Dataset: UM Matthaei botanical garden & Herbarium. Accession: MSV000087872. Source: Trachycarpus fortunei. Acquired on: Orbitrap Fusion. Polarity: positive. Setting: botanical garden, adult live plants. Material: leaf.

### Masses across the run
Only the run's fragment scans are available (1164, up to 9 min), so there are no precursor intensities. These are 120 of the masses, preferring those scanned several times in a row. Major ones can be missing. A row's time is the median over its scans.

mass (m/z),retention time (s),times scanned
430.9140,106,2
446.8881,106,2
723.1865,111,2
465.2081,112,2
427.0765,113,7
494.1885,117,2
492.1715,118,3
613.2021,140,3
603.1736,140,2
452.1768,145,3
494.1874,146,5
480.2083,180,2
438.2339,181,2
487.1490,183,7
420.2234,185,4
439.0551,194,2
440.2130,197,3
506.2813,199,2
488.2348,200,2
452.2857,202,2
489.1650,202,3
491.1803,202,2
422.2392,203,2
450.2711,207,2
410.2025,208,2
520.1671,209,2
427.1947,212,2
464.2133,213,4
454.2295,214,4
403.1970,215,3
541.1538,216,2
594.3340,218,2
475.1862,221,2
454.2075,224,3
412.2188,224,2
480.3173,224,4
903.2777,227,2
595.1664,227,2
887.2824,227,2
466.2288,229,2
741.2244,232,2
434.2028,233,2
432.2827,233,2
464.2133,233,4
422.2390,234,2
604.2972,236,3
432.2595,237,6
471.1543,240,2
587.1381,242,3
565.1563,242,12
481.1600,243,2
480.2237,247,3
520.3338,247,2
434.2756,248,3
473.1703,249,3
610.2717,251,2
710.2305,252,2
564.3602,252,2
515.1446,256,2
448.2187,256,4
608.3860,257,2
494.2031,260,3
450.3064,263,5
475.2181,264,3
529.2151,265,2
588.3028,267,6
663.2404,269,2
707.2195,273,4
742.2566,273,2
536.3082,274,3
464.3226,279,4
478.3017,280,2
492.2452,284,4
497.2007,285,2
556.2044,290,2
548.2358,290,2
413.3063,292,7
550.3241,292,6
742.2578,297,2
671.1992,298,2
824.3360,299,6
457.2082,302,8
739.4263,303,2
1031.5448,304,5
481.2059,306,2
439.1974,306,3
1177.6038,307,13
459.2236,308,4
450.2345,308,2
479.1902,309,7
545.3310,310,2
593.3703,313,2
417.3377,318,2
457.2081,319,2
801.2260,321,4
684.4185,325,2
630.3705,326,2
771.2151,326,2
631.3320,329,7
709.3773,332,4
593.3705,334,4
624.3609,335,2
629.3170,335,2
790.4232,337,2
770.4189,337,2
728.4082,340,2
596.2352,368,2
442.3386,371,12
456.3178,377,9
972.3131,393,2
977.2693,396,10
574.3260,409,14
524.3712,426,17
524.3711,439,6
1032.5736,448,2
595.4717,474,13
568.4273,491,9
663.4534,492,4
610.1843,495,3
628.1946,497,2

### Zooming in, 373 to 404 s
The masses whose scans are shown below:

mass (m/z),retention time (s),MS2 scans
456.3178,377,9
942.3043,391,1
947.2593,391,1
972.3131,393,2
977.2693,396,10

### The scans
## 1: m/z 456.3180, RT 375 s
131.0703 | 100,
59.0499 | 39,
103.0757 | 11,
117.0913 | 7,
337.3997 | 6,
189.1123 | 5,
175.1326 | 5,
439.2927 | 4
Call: Likely formula C21H42O9 ([M+NH4]+, ion C21H46NO9+). Likely class: Organooxygen compounds.
Assigned peaks: 59.0499 C3H7O+; 103.0757 C5H11O2+; 117.0913 C6H13O2+; 131.0703 C6H11O3+; 175.1326 C9H19O3+; 189.1123 C9H17O4+
Candidates for C21H42O9 [M+NH4]+, with the chance of each: CC(O)COC(C)COC(C)COC(C)COC(C)COC(C)COC(C)C(=O)O (in silico): 15%; CC(O)COC(C)COC(C)COC(C)COC(C)COC(C)COCCC(=O)O: 5%; none of these: 80%

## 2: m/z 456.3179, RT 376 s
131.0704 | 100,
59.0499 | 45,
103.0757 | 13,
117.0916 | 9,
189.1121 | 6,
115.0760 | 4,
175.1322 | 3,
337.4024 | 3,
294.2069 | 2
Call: Likely formula C21H42O9 ([M+NH4]+, ion C21H46NO9+). Likely class: Organooxygen compounds.
Assigned peaks: 59.0499 C3H7O+; 103.0757 C5H11O2+; 117.0916 C6H13O2+; 131.0704 C6H11O3+; 189.1121 C9H17O4+
Candidates for C21H42O9 [M+NH4]+, with the chance of each: CC(O)COC(C)COC(C)COC(C)COC(C)COC(C)COC(C)C(=O)O (in silico): 15%; CC(O)COC(C)COC(C)COC(C)COC(C)COC(C)COCCC(=O)O: 5%; none of these: 80%

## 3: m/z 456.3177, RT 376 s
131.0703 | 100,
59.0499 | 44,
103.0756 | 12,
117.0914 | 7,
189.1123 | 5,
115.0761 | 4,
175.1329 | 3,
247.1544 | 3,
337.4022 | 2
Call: Likely formula C21H42O9 ([M+NH4]+, ion C21H46NO9+).
Assigned peaks: 59.0499 C3H7O+; 103.0756 C5H11O2+; 115.0761 C6H11O2+; 117.0914 C6H13O2+; 131.0703 C6H11O3+; 189.1123 C9H17O4+
Candidates for C21H42O9 [M+NH4]+, with the chance of each: CC(O)COC(C)COC(C)COC(C)COC(C)COC(C)COC(C)C(=O)O (in silico): 15%; CC(O)COC(C)COC(C)COC(C)COC(C)COC(C)COCCC(=O)O: 5%; none of these: 80%

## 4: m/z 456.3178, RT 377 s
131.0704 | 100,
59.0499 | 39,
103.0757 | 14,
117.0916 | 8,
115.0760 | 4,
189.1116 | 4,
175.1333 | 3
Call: Likely formula C21H42O9 ([M+NH4]+, ion C21H46NO9+). Likely class: Organooxygen compounds.
Assigned peaks: 59.0499 C3H7O+; 103.0757 C5H11O2+; 115.0760 C6H11O2+; 117.0916 C6H13O2+; 131.0704 C6H11O3+
Candidates for C21H42O9 [M+NH4]+, with the chance of each: CC(O)COC(C)COC(C)COC(C)COC(C)COC(C)COC(C)C(=O)O (in silico): 15%; CC(O)COC(C)COC(C)COC(C)COC(C)COC(C)COCCC(=O)O: 5%; none of these: 80%

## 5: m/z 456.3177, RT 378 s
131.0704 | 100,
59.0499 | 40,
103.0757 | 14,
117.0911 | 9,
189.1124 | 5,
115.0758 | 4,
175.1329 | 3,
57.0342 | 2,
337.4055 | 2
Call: Likely formula C21H42O9 ([M+NH4]+, ion C21H46NO9+). Likely class: Organooxygen compounds.
Assigned peaks: 59.0499 C3H7O+; 103.0757 C5H11O2+; 117.0911 C6H13O2+; 131.0704 C6H11O3+; 189.1124 C9H17O4+
Candidates for C21H42O9 [M+NH4]+, with the chance of each: CC(O)COC(C)COC(C)COC(C)COC(C)COC(C)COC(C)C(=O)O (in silico): 15%; CC(O)COC(C)COC(C)COC(C)COC(C)COC(C)COCCC(=O)O: 5%; none of these: 80%

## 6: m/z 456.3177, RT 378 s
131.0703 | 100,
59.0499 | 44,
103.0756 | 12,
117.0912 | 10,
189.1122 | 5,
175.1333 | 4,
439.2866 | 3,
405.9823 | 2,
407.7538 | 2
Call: Likely formula C21H42O9 ([M+NH4]+, ion C21H46NO9+). Likely class: Organooxygen compounds.
Assigned peaks: 59.0499 C3H7O+; 103.0756 C5H11O2+; 117.0912 C6H13O2+; 131.0703 C6H11O3+; 189.1122 C9H17O4+
Candidates for C21H42O9 [M+NH4]+, with the chance of each: CC(O)COC(C)COC(C)COC(C)COC(C)COC(C)COC(C)C(=O)O (in silico): 15%; CC(O)COC(C)COC(C)COC(C)COC(C)COC(C)COCCC(=O)O: 5%; none of these: 80%

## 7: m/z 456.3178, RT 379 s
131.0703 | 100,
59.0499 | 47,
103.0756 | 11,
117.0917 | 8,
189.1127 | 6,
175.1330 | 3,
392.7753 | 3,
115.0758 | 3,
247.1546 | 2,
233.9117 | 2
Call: Likely formula C21H42O9 ([M+NH4]+, ion C21H46NO9+). Likely class: Organooxygen compounds.
Assigned peaks: 59.0499 C3H7O+; 103.0756 C5H11O2+; 117.0917 C6H13O2+; 131.0703 C6H11O3+; 189.1127 C9H17O4+
Candidates for C21H42O9 [M+NH4]+, with the chance of each: CC(O)COC(C)COC(C)COC(C)COC(C)COC(C)COC(C)C(=O)O (in silico): 15%; CC(O)COC(C)COC(C)COC(C)COC(C)COC(C)COCCC(=O)O: 5%; none of these: 80%

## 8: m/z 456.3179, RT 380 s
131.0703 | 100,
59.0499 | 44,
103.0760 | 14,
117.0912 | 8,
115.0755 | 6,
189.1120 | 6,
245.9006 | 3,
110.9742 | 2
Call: Likely formula C21H42O9 ([M+NH4]+, ion C21H46NO9+). Likely class: Organooxygen compounds.
Assigned peaks: 59.0499 C3H7O+; 103.0760 C5H11O2+; 115.0755 C6H11O2+; 117.0912 C6H13O2+; 131.0703 C6H11O3+; 189.1120 C9H17O4+
Candidates for C21H42O9 [M+NH4]+, with the chance of each: CC(O)COC(C)COC(C)COC(C)COC(C)COC(C)COC(C)C(=O)O (in silico): 15%; CC(O)COC(C)COC(C)COC(C)COC(C)COC(C)COCCC(=O)O: 5%; none of these: 80%

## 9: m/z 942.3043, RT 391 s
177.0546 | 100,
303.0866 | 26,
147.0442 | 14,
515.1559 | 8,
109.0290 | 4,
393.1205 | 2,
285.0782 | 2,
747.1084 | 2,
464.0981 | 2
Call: Likely formula C45H48O21 ([M+NH4]+, ion C45H52NO21+). Likely class: Carboxylic acids and derivatives.
Assigned peaks: 109.0290 C6H5O2+; 147.0442 C9H7O2+; 177.0546 C10H9O3+; 303.0866 C16H15O6+; 515.1559 C26H27O11+
Candidates for C45H48O21 [M+NH4]+, with the chance of each: COc1cc(C=CC(=O)OCC2OC(CO)(OC3OC(COC(C)=O)C(OC(=O)C=Cc4ccc(O)cc4)C(O)C3OC(C)=O)C(OC(=O)C=Cc3ccc(O)c(OC)c3)C2O)ccc1O (in silico): 17%; COc1cc(C=CC(=O)OCC2OC(COC(=O)C=Cc3ccc(O)cc3)(OC3OC(COC(C)=O)C(O)C(O)C3OC(C)=O)C(OC(=O)C=Cc3ccc(O)c(OC)c3)C2O)ccc1O: 6%; none of these: 77%

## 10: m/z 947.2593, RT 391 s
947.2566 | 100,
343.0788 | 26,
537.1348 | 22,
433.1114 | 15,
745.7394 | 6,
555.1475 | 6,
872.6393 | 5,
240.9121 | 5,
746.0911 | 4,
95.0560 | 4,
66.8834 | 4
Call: Comes out with scan 9, and together they fit one molecule, C45H48O21, as [M+NH4]+ there and [M+Na]+ here. So this ion is probably C45H48NaO21+.
Assigned peaks: 343.0788 C16H16NaO7+; 537.1348 C26H26NaO11+; 555.1475 C26H28NaO12+; 746.0911 C30H27NaO21+•; 947.2566 C45H48NaO21+ (precursor)
Candidates for C45H48O21 [M+Na]+, with the chance of each: COc1cc(C=CC(=O)OCC2OC(COC(=O)C=Cc3ccc(O)cc3)(OC3OC(COC(C)=O)C(O)C(O)C3OC(C)=O)C(OC(=O)C=Cc3ccc(O)c(OC)c3)C2O)ccc1O: 17%; none of these: 83%

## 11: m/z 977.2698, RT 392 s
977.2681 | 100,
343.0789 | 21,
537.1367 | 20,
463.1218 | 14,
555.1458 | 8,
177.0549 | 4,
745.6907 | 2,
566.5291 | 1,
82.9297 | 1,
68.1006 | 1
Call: Likely formula C46H50O22 ([M+Na]+, ion C46H50NaO22+).
Assigned peaks: 177.0549 C10H9O3+; 343.0789 C16H16NaO7+; 555.1458 C26H28NaO12+; 977.2681 C46H50NaO22+ (precursor)
Candidates for C46H50O22 [M+Na]+, with the chance of each: COc1cc(C=CC(=O)OCC2OC(CO)(OC3OC(COC(C)=O)C(OC(=O)C=Cc4ccc(O)c(OC)c4)C(O)C3OC(C)=O)C(OC(=O)C=Cc3ccc(O)c(OC)c3)C2O)ccc1O (in silico): 9%; COc1cc(C=CC(=O)OCC2OC(CO)(OC3OC(COC(=O)C=Cc4ccc(O)c(OC)c4)C(OC(C)=O)C(O)C3OC(C)=O)C(OC(=O)C=Cc3ccc(O)c(OC)c3)C2O)ccc1O (in silico): 4%; none of these: 87%

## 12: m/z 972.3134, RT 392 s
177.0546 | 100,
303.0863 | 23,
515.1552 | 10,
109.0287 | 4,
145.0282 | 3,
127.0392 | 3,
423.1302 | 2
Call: Appears at about the same time as scan 11, and the two masses fit one molecule, C46H50O22, as [M+Na]+ there and [M+NH4]+ here. The ion is then C46H54NO22+.
Assigned peaks: 177.0546 C10H9O3+; 303.0863 C16H15O6+; 515.1552 C26H27O11+
Candidates for C46H50O22 [M+NH4]+, with the chance of each: COc1cc(C=CC(=O)OCC2OC(CO)(OC3OC(COC(C)=O)C(OC(=O)C=Cc4ccc(O)c(OC)c4)C(O)C3OC(C)=O)C(OC(=O)C=Cc3ccc(O)c(OC)c3)C2O)ccc1O (in silico): 13%; COc1cc(C=CC(=O)OCC2OC(COC(=O)C=Cc3ccc(O)c(OC)c3)(OC3OC(COC(C)=O)C(O)C(O)C3OC(C)=O)C(OC(=O)C=Cc3ccc(O)c(OC)c3)C2O)ccc1O: 10%; COc1cc(C=CC(=O)OCC2OC(CO)(OC3OC(COC(=O)C=Cc4ccc(O)c(OC)c4)C(OC(C)=O)C(O)C3OC(C)=O)C(OC(=O)C=Cc3ccc(O)c(OC)c3)C2O)ccc1O (in silico): 5%; none of these: 72%

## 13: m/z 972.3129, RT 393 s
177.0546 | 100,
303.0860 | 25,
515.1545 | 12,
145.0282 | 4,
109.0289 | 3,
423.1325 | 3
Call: Elutes with scan 11, and the two masses fit one molecule, C46H50O22, as [M+Na]+ there and [M+NH4]+ here. That would make the ion C46H54NO22+.
Assigned peaks: 177.0546 C10H9O3+; 303.0860 C16H15O6+; 515.1545 C26H27O11+
Candidates for C46H50O22 [M+NH4]+, with the chance of each: COc1cc(C=CC(=O)OCC2OC(CO)(OC3OC(COC(C)=O)C(OC(=O)C=Cc4ccc(O)c(OC)c4)C(O)C3OC(C)=O)C(OC(=O)C=Cc3ccc(O)c(OC)c3)C2O)ccc1O (in silico): 13%; COc1cc(C=CC(=O)OCC2OC(COC(=O)C=Cc3ccc(O)c(OC)c3)(OC3OC(COC(C)=O)C(O)C(O)C3OC(C)=O)C(OC(=O)C=Cc3ccc(O)c(OC)c3)C2O)ccc1O: 10%; COc1cc(C=CC(=O)OCC2OC(CO)(OC3OC(COC(=O)C=Cc4ccc(O)c(OC)c4)C(OC(C)=O)C(O)C3OC(C)=O)C(OC(=O)C=Cc3ccc(O)c(OC)c3)C2O)ccc1O (in silico): 5%; none of these: 72%

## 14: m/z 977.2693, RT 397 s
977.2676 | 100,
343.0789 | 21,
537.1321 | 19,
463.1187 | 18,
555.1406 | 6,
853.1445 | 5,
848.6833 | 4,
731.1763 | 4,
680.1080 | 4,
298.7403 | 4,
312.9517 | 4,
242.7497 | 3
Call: Likely formula C46H50O22 ([M+Na]+, ion C46H50NaO22+). Likely class: Carboxylic acids and derivatives.
Assigned peaks: 343.0789 C16H16NaO7+; 463.1187 C29H19O6+; 977.2676 C46H50NaO22+ (precursor)
Candidates for C46H50O22 [M+Na]+, with the chance of each: COc1cc(C=CC(=O)OCC2OC(CO)(OC3OC(COC(C)=O)C(OC(=O)C=Cc4ccc(O)c(OC)c4)C(O)C3OC(C)=O)C(OC(=O)C=Cc3ccc(O)c(OC)c3)C2O)ccc1O (in silico): 9%; COc1cc(C=CC(=O)OCC2OC(CO)(OC3OC(COC(=O)C=Cc4ccc(O)c(OC)c4)C(OC(C)=O)C(O)C3OC(C)=O)C(OC(=O)C=Cc3ccc(O)c(OC)c3)C2O)ccc1O (in silico): 4%; none of these: 87%

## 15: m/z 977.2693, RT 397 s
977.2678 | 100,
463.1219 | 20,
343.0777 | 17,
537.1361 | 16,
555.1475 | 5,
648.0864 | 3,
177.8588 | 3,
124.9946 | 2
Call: Likely formula C46H50O22 ([M+Na]+, ion C46H50NaO22+). Likely class: Carboxylic acids and derivatives.
Assigned peaks: 343.0777 C16H16NaO7+; 555.1475 C26H28NaO12+; 977.2678 C46H50NaO22+ (precursor)
Candidates for C46H50O22 [M+Na]+, with the chance of each: COc1cc(C=CC(=O)OCC2OC(CO)(OC3OC(COC(C)=O)C(OC(=O)C=Cc4ccc(O)c(OC)c4)C(O)C3OC(C)=O)C(OC(=O)C=Cc3ccc(O)c(OC)c3)C2O)ccc1O (in silico): 9%; COc1cc(C=CC(=O)OCC2OC(CO)(OC3OC(COC(=O)C=Cc4ccc(O)c(OC)c4)C(OC(C)=O)C(O)C3OC(C)=O)C(OC(=O)C=Cc3ccc(O)c(OC)c3)C2O)ccc1O (in silico): 4%; none of these: 87%

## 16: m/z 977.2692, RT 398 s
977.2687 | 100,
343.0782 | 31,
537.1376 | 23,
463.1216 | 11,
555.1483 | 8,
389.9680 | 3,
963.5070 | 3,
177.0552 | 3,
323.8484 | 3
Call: Likely formula C46H50O22 ([M+Na]+, ion C46H50NaO22+). Likely class: Carboxylic acids and derivatives.
Assigned peaks: 177.0552 C10H9O3+; 343.0782 C16H16NaO7+; 389.9680 C10H7NaO15+•; 463.1216 C20H24NaO11+; 977.2687 C46H50NaO22+ (precursor)
Candidates for C46H50O22 [M+Na]+, with the chance of each: COc1cc(C=CC(=O)OCC2OC(CO)(OC3OC(COC(C)=O)C(OC(=O)C=Cc4ccc(O)c(OC)c4)C(O)C3OC(C)=O)C(OC(=O)C=Cc3ccc(O)c(OC)c3)C2O)ccc1O (in silico): 9%; COc1cc(C=CC(=O)OCC2OC(CO)(OC3OC(COC(=O)C=Cc4ccc(O)c(OC)c4)C(OC(C)=O)C(O)C3OC(C)=O)C(OC(=O)C=Cc3ccc(O)c(OC)c3)C2O)ccc1O (in silico): 4%; none of these: 87%

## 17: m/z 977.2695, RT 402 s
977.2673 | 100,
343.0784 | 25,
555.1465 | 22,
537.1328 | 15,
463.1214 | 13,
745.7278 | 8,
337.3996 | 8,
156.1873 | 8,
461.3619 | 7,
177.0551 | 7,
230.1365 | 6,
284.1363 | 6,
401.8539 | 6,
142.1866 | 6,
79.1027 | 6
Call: Likely formula C46H50O22 ([M+Na]+, ion C46H50NaO22+). Likely class: Carboxylic acids and derivatives. This scan alone may not settle the call.
Assigned peaks: 177.0551 C10H9O3+; 343.0784 C16H16NaO7+; 463.1214 C20H24NaO11+; 555.1465 C26H28NaO12+; 977.2673 C46H50NaO22+ (precursor)
Candidates for C46H50O22 [M+Na]+, with the chance of each: COc1cc(C=CC(=O)OCC2OC(CO)(OC3OC(COC(C)=O)C(OC(=O)C=Cc4ccc(O)c(OC)c4)C(O)C3OC(C)=O)C(OC(=O)C=Cc3ccc(O)c(OC)c3)C2O)ccc1O (in silico): 7%; COc1cc(C=CC(=O)OCC2OC(CO)(OC3OC(COC(=O)C=Cc4ccc(O)c(OC)c4)C(OC(C)=O)C(O)C3OC(C)=O)C(OC(=O)C=Cc3ccc(O)c(OC)c3)C2O)ccc1O (in silico): 3%; none of these: 90%

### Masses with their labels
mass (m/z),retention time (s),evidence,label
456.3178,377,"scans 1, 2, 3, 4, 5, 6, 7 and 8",probably C21H42O9 [M+NH4]+
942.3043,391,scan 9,probably C45H48O21 [M+NH4]+
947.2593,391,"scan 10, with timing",probably [M+Na]+ of the molecule that gives 942.3043 (C45H48O21)
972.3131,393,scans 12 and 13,probably C46H50O22 [M+NH4]+
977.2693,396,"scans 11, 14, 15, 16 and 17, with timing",probably [M+Na]+ of the molecule that gives 972.3131 (C46H50O22)

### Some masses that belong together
- At 391 s, 2 masses probably come from one molecule, C45H48O21: 942.3043 [M+NH4]+ and 947.2593 [M+Na]+.
- At 393 s, 2 masses probably come from one molecule, C46H50O22: 972.3131 [M+NH4]+ and 977.2693 [M+Na]+.